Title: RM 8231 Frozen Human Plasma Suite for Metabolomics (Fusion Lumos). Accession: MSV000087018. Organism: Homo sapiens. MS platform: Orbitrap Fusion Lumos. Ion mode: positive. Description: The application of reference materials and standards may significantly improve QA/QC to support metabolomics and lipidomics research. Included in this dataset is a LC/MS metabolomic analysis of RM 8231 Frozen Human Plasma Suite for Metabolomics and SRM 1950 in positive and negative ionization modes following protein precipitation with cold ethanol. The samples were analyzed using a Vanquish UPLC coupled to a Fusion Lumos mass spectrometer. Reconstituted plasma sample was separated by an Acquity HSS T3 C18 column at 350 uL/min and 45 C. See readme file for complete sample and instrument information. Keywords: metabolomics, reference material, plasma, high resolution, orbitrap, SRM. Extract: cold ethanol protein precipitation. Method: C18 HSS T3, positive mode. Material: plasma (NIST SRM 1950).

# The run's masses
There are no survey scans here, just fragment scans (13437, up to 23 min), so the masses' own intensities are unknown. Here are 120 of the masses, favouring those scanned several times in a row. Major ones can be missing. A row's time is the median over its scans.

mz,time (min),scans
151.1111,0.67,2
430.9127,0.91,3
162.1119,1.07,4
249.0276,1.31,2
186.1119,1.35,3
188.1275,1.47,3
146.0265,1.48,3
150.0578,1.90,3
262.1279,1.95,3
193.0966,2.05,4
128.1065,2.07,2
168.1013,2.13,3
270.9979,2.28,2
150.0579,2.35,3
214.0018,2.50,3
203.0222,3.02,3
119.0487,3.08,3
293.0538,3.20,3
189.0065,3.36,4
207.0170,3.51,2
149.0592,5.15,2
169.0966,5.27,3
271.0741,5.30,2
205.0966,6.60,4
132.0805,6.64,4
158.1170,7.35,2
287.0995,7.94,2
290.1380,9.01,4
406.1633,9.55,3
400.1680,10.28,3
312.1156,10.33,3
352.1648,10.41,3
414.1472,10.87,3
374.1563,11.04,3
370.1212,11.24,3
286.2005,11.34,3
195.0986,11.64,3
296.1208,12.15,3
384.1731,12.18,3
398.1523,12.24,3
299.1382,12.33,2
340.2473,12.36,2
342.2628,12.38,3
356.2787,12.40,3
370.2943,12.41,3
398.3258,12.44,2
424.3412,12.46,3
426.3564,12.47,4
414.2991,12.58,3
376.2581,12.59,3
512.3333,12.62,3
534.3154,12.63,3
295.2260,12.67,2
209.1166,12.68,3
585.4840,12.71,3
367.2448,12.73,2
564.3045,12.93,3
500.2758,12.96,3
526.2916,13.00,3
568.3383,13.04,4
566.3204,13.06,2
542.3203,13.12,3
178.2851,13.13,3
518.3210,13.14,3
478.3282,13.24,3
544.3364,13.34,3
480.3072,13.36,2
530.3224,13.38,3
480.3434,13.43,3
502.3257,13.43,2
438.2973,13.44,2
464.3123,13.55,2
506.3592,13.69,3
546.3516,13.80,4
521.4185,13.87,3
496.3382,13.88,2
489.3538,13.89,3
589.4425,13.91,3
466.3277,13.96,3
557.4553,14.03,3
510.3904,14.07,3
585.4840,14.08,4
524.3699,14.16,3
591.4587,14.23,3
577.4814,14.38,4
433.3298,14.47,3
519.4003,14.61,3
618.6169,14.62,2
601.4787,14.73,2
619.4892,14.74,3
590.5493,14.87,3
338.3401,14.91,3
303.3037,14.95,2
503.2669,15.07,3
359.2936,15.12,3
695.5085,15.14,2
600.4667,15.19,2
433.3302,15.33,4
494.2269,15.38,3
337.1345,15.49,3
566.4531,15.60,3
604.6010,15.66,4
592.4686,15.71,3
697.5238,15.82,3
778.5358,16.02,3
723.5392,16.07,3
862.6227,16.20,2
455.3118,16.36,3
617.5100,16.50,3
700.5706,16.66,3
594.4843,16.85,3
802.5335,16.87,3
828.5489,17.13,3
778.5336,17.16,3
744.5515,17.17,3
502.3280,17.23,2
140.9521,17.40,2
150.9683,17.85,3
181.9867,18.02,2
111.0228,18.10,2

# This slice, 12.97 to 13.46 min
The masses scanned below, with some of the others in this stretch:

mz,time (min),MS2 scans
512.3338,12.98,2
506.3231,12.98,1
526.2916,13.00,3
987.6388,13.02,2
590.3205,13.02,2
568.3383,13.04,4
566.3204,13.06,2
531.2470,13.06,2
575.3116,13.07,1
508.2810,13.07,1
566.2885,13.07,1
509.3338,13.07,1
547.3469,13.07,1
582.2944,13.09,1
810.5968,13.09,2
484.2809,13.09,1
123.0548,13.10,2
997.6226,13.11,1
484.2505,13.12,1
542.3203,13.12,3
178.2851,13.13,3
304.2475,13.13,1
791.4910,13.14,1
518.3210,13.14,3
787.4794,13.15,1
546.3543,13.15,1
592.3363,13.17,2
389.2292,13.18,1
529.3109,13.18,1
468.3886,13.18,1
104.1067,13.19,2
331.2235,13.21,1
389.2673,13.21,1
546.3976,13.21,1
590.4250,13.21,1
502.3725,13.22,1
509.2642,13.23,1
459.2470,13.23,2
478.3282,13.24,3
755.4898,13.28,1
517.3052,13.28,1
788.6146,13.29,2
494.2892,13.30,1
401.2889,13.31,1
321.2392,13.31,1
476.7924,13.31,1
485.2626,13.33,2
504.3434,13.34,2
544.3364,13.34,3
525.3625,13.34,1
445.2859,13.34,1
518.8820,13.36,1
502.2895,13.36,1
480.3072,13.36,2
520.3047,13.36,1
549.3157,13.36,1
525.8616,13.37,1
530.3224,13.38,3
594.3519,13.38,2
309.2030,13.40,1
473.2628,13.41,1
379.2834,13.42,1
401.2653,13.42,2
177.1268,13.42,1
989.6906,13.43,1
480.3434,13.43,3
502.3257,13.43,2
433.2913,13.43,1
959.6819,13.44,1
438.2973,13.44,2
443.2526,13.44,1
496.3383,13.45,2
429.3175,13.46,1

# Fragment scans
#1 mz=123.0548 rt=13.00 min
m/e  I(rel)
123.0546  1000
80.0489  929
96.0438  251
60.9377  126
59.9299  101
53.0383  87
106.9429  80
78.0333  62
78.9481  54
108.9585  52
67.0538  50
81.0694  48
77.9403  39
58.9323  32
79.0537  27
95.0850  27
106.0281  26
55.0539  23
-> Best structure, with high confidence: Nicotinamide, NC(=O)c1cccnc1 (C6H6N2O, [M+H]+). (p = 0.97). Class: Pyridines and derivatives.
Peaks: 53.0383: C4H5+ (C2H2N2O lost); 67.0538: C5H7+ (CN2O lost); 78.0333: C5H4N+ (CH3NO lost); 80.0489: C5H6N+ (HNCO lost); 96.0438: C5H6NO+ (HCN lost); 123.0546: precursor
Structure candidates for C6H6N2O [M+H]+, most likely first: Nicotinamide, NC(=O)c1cccnc1, p=0.97; something else, p=0.03

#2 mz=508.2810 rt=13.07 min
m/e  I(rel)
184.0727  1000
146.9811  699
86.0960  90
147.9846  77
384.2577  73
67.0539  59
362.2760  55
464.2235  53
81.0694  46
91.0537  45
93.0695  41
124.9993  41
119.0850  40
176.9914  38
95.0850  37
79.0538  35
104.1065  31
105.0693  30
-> Ion formula C27H43NO6P+; adduct and structure open. Another ion of the same compound would help confirm this. (p = 0.92).
Peaks: 67.0539: C5H7+; 81.0694: C6H9+; 86.0960: C5H12N+; 91.0537: C7H7+; 93.0695: C7H9+; 119.0850: C9H11+; 124.9993: C2H6O4P+; 184.0727: C5H15NO4P+

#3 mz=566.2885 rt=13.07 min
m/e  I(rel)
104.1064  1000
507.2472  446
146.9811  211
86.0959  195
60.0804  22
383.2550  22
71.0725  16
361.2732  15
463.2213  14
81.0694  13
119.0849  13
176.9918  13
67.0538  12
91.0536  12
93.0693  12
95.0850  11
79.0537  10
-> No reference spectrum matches. Formula: undetermined. Low-mass fragments fit 104.1064 C5H14NO+, 86.0959 C5H12N+. Possible markers: 104.1064 (choline), 86.0959 (leucine or isoleucine immonium).

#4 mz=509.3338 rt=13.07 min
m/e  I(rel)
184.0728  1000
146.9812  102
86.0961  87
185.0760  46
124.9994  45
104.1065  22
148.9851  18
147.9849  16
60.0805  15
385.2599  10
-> Ion formula C24H50N2O7P+; adduct and structure open. (p = 0.95).
Peaks: 86.0961: C5H12N+; 124.9994: C2H6O4P+; 184.0728: C5H15NO4P+
Structure candidates for C24H49N2O7P [M+H]+, most likely first: CCCCCCCCCCCCCCCC(=O)NC(COP(=O)([O-])OCC[N+](C)(C)C)C(=O)O, p=0.14; something else, p=0.86

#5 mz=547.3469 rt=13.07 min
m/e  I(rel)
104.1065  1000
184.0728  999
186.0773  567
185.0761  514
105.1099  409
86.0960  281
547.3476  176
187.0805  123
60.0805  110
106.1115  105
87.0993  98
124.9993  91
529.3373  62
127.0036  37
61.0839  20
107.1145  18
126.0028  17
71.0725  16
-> Formula C27H51N2O7P ([M+H]+), rings plus double bonds: 4. No structure assigned.
Peaks: 60.0805: C3H10N+; 86.0960: C5H12N+; 104.1065: C5H14NO+; 124.9993: C2H6O4P+; 184.0728: C5H15NO4P+; 186.0773: C11H10N2O+•; 529.3373: C27H50N2O6P+ (H2O lost); 547.3476: precursor

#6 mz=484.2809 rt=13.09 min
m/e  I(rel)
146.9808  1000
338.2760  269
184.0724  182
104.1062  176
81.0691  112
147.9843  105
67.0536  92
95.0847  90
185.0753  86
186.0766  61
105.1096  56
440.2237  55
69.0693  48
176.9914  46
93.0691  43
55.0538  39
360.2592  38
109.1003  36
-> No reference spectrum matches. Formula: undetermined. Low-mass fragments fit 104.1062 C5H14NO+, 95.0847 C7H11+, 81.0691 C6H9+, 67.0536 C5H7+. Possible markers: 104.1062 (choline).

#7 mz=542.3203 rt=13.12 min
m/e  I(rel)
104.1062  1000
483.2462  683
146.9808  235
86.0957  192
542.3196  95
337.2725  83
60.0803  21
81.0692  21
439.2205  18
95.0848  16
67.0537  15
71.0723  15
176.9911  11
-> Likely formula C26H50NO7P ([M+Na]+, ion C26H50NNaO7P+). (p = 0.99). Class: Glycerophospholipids.
Peaks: 86.0957: C5H12N+; 104.1062: C5H14NO+; 146.9808: C2H5NaO4P+; 337.2725: C21H37O3+; 483.2462: C23H41NaO7P+ (C3H9N lost); 542.3196: precursor

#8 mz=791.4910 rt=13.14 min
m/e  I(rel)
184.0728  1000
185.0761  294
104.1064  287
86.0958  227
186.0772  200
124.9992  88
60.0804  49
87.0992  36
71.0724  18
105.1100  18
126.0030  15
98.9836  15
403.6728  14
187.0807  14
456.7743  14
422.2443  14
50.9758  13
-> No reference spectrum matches. Formula: undetermined. Low-mass fragments fit 104.1064 C5H14NO+, 86.0958 C5H12N+. Possible markers: 104.1064 (choline).

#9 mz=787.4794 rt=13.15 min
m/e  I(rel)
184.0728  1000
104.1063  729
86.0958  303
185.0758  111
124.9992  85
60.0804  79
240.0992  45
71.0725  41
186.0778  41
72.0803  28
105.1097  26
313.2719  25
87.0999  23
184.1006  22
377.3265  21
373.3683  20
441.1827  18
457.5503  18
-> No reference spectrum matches. Formula: undetermined. Low-mass fragments fit 104.1063 C5H14NO+, 86.0958 C5H12N+, 60.0804 C3H10N+. Possible markers: 104.1063 (choline).

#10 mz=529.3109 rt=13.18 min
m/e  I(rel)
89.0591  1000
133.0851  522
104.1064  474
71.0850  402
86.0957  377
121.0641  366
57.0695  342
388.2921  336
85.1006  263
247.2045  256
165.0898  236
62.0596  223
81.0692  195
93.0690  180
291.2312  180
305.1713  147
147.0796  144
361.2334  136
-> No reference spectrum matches. Formula: undetermined. Precursor loses C2H8NO4P to 388.2921. Low-mass fragments fit 133.0851 C6H13O3+, 121.0641 C8H9O+, 104.1064 C5H14NO+, 93.0690 C7H9+, 89.0591 C4H9O2+, 86.0957 C5H12N+, 85.1006 C6H13+, 81.0692 C6H9+, 71.0850 C5H11+, 62.0596 C2H8NO+, 57.0695 C4H9+. Possible markers: 133.0851 (polyethylene glycol unit), 104.1064 (choline), 89.0591 (polyethylene glycol unit).

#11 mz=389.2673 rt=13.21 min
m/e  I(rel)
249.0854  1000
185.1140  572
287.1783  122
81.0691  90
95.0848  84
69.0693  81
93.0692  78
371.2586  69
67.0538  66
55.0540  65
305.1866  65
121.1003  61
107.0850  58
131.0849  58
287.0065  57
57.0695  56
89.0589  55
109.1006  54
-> Tentative composition C24H37O4+. Some main peaks are unassigned, so the spectrum may be mixed.

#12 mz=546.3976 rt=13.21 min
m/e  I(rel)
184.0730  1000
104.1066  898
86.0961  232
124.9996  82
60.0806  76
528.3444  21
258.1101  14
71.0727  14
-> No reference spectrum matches. Formula: undetermined. Low-mass fragments fit 104.1066 C5H14NO+, 86.0961 C5H12N+, 60.0806 C3H10N+. Possible markers: 104.1066 (choline).

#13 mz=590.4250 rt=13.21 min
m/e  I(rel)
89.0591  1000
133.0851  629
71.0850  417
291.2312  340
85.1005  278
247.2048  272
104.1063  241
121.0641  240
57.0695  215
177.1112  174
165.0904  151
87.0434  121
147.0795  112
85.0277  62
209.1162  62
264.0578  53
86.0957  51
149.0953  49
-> Ion formula C31H60NO9+; adduct and structure open. (p = 1.00). Class: Phenol ethers.
Peaks: 57.0695: C4H9+; 71.0850: C5H11+; 85.0277: C4H5O2+; 85.1005: C6H13+; 87.0434: C4H7O2+; 121.0641: C8H9O+; 147.0795: C10H11O+; 149.0953: C10H13O+; 165.0904: C10H13O2+; 209.1162: C12H17O3+; 247.2048: C17H27O+

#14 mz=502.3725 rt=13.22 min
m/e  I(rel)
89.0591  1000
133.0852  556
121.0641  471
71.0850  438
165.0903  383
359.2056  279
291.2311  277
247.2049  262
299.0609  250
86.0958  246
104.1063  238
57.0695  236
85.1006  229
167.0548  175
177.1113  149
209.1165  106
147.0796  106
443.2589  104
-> Ion formula C27H52NO7+; adduct and structure open. (p = 1.00). Class: Benzene and substituted derivatives.
Peaks: 57.0695: C4H9+; 71.0850: C5H11+; 85.1006: C6H13+; 121.0641: C8H9O+; 147.0796: C10H11O+; 165.0903: C10H13O2+; 167.0548: C5H11O6+; 209.1165: C12H17O3+; 247.2049: C17H27O+

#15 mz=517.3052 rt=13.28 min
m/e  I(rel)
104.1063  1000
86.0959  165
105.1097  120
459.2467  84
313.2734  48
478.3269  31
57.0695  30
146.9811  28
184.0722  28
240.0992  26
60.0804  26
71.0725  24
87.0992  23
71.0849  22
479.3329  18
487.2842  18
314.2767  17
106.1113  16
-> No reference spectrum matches. Candidate ion formulas, none certain: C32H41N2O4+ 0.17. Low-mass fragments fit 104.1063 C5H14NO+, 86.0959 C5H12N+. Possible markers: 104.1063 (choline).

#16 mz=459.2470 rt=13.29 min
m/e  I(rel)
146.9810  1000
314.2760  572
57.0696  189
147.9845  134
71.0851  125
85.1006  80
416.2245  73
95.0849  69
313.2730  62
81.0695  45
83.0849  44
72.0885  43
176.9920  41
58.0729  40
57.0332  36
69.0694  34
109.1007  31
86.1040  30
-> Ion formula C21H41NaO7P+; adduct and structure open. Another ion of the same compound would help confirm this. (p = 0.97).
Peaks: 57.0696: C4H9+; 71.0851: C5H11+; 81.0695: C6H9+; 83.0849: C6H11+; 85.1006: C6H13+; 95.0849: C7H11+; 146.9810: C2H5NaO4P+; 176.9920: C3H7NaO5P+

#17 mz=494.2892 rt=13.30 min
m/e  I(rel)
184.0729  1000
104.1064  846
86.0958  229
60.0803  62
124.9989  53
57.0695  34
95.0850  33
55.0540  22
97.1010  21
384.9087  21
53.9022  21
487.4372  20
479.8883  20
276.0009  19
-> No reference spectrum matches. Formula: undetermined. Low-mass fragments fit 104.1064 C5H14NO+, 86.0958 C5H12N+, 60.0803 C3H10N+. Possible markers: 104.1064 (choline).

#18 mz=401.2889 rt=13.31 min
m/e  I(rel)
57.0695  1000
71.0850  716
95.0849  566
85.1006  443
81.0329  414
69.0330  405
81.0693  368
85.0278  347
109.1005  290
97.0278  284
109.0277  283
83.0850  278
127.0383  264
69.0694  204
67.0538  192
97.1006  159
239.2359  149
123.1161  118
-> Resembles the [M+H]+ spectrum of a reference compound (CCCCCCCCCCCCCCCC(=O)OCC(O)c1oc(O)c(O)c1O, m/z 415.2690); the precursor differs by +H2 -O. Likely C22H40O6, observed as [M+H]+. Reads as a carbonyl reduced to CH2. Treat the relationship as a lead only.
Peaks: 57.0695: C4H9+; 67.0538: C5H7+; 69.0330: C4H5O+; 69.0694: C5H9+; 71.0850: C5H11+; 81.0329: C5H5O+; 81.0693: C6H9+; 83.0850: C6H11+; 85.0278: C4H5O2+; 85.1006: C6H13+; 95.0849: C7H11+; 97.0278: C5H5O2+; 97.1006: C7H13+; 109.1005: C8H13+; 123.1161: C9H15+; 127.0383: C6H7O3+; 239.2359: C16H31O+

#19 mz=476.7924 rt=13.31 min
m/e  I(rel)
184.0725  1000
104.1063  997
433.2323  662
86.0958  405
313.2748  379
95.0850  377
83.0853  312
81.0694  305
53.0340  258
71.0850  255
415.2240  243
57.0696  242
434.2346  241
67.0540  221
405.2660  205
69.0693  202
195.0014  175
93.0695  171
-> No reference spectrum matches. Formula: undetermined. Low-mass fragments fit 104.1063 C5H14NO+, 95.0850 C7H11+, 93.0695 C7H9+, 86.0958 C5H12N+, 83.0853 C6H11+, 81.0694 C6H9+, 71.0850 C5H11+, 69.0693 C5H9+, 67.0540 C5H7+, 57.0696 C4H9+. Possible markers: 104.1063 (choline).

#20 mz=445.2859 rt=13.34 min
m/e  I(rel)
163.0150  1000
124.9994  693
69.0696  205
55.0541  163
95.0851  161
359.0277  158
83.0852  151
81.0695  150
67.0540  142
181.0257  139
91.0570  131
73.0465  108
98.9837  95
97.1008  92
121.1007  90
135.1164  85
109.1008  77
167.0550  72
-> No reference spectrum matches. Formula: undetermined. Low-mass fragments fit 167.0550 C6H7N4O2+, 135.1164 C10H15+, 121.1007 C9H13+, 109.1008 C8H13+, 97.1008 C7H13+, 95.0851 C7H11+, 83.0852 C6H11+, 81.0695 C6H9+, 69.0696 C5H9+, 67.0540 C5H7+, 55.0541 C4H7+.

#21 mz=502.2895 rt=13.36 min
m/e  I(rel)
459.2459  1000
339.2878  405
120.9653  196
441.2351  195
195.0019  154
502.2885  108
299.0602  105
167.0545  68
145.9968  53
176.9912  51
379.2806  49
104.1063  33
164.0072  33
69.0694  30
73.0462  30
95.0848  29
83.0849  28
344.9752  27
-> Level 3: C23H46NO7P | [M+Na]+ | LPE 18:1 or isomer.
Peaks: 145.9968: C2H6NNaO3P+; 164.0072: C2H8NNaO4P+; 176.9912: C3H7NaO5P+; 195.0019: C3H9NaO6P+; 339.2878: C21H39O3+; 379.2806: C21H40NaO4+; 441.2351: C21H39NaO6P+ (C2H7NO lost); 459.2459: C21H41NaO7P+ (C2H5N lost); 502.2885: precursor

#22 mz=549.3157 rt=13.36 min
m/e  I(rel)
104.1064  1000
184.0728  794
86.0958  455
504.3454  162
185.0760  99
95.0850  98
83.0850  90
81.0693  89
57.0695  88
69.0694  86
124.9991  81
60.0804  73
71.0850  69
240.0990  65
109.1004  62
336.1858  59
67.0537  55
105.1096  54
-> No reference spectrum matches. Formula: undetermined. Low-mass fragments fit 109.1004 C8H13+, 104.1064 C5H14NO+, 95.0850 C7H11+, 86.0958 C5H12N+, 83.0850 C6H11+, 81.0693 C6H9+, 71.0850 C5H11+, 69.0694 C5H9+, 67.0537 C5H7+, 60.0804 C3H10N+, 57.0695 C4H9+. Possible markers: 104.1064 (choline).

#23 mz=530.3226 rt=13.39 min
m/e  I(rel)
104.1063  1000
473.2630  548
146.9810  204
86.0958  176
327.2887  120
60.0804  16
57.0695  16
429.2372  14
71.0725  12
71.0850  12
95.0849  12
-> A weak lead: LPE 22:4, C27H48NO7P, [M+H]+. A better scan would help confirm this. (p = 0.55).
Peaks: 86.0958: C5H12N+; 104.1063: C5H14NO+; 473.2630: C24H42O7P+ (C3H7N lost)

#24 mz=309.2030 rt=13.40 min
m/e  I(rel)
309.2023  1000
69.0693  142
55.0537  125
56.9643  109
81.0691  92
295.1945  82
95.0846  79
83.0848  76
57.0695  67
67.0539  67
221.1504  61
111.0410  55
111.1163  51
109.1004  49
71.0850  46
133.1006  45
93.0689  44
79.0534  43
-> Likely formula C16H30O4 ([M+Na]+, ion C16H30NaO4+). (p = 0.93).
Peaks: 55.0537: C4H7+; 57.0695: C4H9+; 67.0539: C5H7+; 69.0693: C5H9+; 71.0850: C5H11+; 79.0534: C6H7+; 81.0691: C6H9+; 83.0848: C6H11+; 93.0689: C7H9+; 95.0846: C7H11+; 109.1004: C8H13+; 111.0410: C4H8NaO2+; 111.1163: C8H15+; 133.1006: C10H13+; 221.1504: C12H22NaO2+ (C4H8O2 lost); 309.2023: precursor

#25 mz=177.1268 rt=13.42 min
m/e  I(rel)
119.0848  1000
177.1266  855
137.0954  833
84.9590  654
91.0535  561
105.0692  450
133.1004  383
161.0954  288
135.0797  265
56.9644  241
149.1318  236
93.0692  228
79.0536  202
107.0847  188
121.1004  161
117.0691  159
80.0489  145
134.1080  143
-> Ion formula C12H17O+; adduct and structure open. (p = 0.98).
Peaks: 79.0536: C6H7+ (C6H10O lost); 91.0535: C7H7+ (C5H10O lost); 93.0692: C7H9+ (C5H8O lost); 105.0692: C8H9+ (C4H8O lost); 107.0847: C8H11+ (C4H6O lost); 117.0691: C9H9+ (C3H8O lost); 119.0848: C9H11+ (C3H6O lost); 121.1004: C9H13+ (C3H4O lost); 133.1004: C10H13+ (C2H4O lost); 134.1080: C10H14+•; 135.0797: C9H11O+ (C3H6 lost); 137.0954: C9H13O+ (C3H4 lost); 149.1318: C11H17+ (CO lost); 161.0954: C11H13O+ (CH4 lost); 177.1266: precursor

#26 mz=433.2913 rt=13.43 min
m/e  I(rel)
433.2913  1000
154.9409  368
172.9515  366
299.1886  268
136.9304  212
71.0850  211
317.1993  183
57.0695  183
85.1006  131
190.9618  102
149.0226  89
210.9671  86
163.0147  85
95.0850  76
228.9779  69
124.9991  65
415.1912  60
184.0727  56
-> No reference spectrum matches. Formula: undetermined. Low-mass fragments fit 95.0850 C7H11+, 85.1006 C6H13+, 71.0850 C5H11+, 57.0695 C4H9+.

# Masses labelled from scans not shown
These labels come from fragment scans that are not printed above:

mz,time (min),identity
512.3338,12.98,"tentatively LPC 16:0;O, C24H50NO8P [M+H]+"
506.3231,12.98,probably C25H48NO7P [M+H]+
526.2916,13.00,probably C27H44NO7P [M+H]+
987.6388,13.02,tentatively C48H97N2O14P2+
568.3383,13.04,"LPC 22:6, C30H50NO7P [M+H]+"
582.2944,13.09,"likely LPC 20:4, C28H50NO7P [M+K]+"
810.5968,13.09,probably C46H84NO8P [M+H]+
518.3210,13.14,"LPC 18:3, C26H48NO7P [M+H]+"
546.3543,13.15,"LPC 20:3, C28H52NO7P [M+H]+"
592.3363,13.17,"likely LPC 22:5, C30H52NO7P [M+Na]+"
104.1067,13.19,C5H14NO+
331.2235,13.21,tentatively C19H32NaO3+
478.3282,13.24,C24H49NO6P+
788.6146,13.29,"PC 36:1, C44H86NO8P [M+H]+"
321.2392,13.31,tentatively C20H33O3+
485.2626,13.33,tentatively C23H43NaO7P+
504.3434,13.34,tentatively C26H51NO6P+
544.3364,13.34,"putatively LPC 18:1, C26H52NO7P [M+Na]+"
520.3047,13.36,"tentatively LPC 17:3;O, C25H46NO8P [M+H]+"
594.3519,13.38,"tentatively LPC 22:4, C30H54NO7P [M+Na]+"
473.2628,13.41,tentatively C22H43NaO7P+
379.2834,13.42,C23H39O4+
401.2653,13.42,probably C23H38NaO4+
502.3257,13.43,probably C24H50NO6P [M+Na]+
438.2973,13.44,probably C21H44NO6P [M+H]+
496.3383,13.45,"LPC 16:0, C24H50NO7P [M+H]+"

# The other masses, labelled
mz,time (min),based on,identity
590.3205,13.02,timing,probably [M+Na]+ of the molecule that gives 568.3383 (LPC 22:6)
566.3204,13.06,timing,probably [M+Na]+ of the molecule that gives 582.2944 (likely LPC 20:4)
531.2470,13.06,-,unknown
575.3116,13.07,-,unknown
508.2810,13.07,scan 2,probably C27H43NO6P+
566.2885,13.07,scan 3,unknown
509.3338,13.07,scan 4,C24H50N2O7P+
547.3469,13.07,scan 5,probably C27H51N2O7P [M+H]+
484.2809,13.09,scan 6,unknown
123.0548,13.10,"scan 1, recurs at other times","Nicotinamide, C6H6N2O [M+H]+ (perhaps background, or a peak's tail)"
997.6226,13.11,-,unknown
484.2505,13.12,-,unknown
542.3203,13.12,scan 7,probably C26H50NO7P [M+Na]+
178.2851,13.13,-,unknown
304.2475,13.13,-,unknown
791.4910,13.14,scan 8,unknown
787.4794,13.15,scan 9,unknown
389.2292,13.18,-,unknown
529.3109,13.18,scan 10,unknown
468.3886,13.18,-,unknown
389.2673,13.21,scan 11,tentatively C24H37O4+ (the spectrum may be mixed)
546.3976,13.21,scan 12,unknown
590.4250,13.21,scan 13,C31H60NO9+
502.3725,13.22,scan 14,C27H52NO7+
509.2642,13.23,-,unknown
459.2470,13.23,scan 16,probably C21H41NaO7P+
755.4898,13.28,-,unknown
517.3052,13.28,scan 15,unknown
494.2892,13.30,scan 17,unknown
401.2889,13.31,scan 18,probably C22H40O6 [M+H]+
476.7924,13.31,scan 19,unknown
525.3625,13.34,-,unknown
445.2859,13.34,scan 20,unknown
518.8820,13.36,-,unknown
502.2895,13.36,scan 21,"tentatively LPE 18:1 or an isomer, C23H46NO7P [M+Na]+"
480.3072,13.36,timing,probably [M+H]+ of the molecule that gives 502.2895 (tentatively LPE 18:1 or an isomer)
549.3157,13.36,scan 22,unknown
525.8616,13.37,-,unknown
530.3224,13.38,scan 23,"tentatively LPE 22:4, C27H48NO7P [M+H]+"
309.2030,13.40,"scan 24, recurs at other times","probably C16H30O4 [M+Na]+ (perhaps background, or a peak's tail)"
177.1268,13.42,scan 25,C12H17O+
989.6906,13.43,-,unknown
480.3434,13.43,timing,probably [M+H]+ of the molecule that gives 502.3257 (C24H50NO6P)
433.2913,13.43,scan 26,unknown
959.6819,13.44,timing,probably [2M+H]+ of the molecule that gives 502.3257 (C24H50NO6P)
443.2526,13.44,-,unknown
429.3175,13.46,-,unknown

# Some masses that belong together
- At 13.04 min, 2 masses probably come from one molecule, LPC 22:6 (C30H50NO7P): 568.3383 [M+H]+ and 590.3205 [M+Na]+.
- At 13.09 min, 2 masses probably come from one molecule, likely LPC 20:4 (C28H50NO7P): 582.2944 [M+K]+ and 566.3204 [M+Na]+.
- At 13.36 min, 2 masses probably come from one molecule, tentatively LPE 18:1 or an isomer (C23H46NO7P): 502.2895 [M+Na]+ and 480.3072 [M+H]+.
- At 13.43 min, 3 masses probably come from one molecule, C24H50NO6P: 502.3257 [M+Na]+, 480.3434 [M+H]+ and 959.6819 [2M+H]+.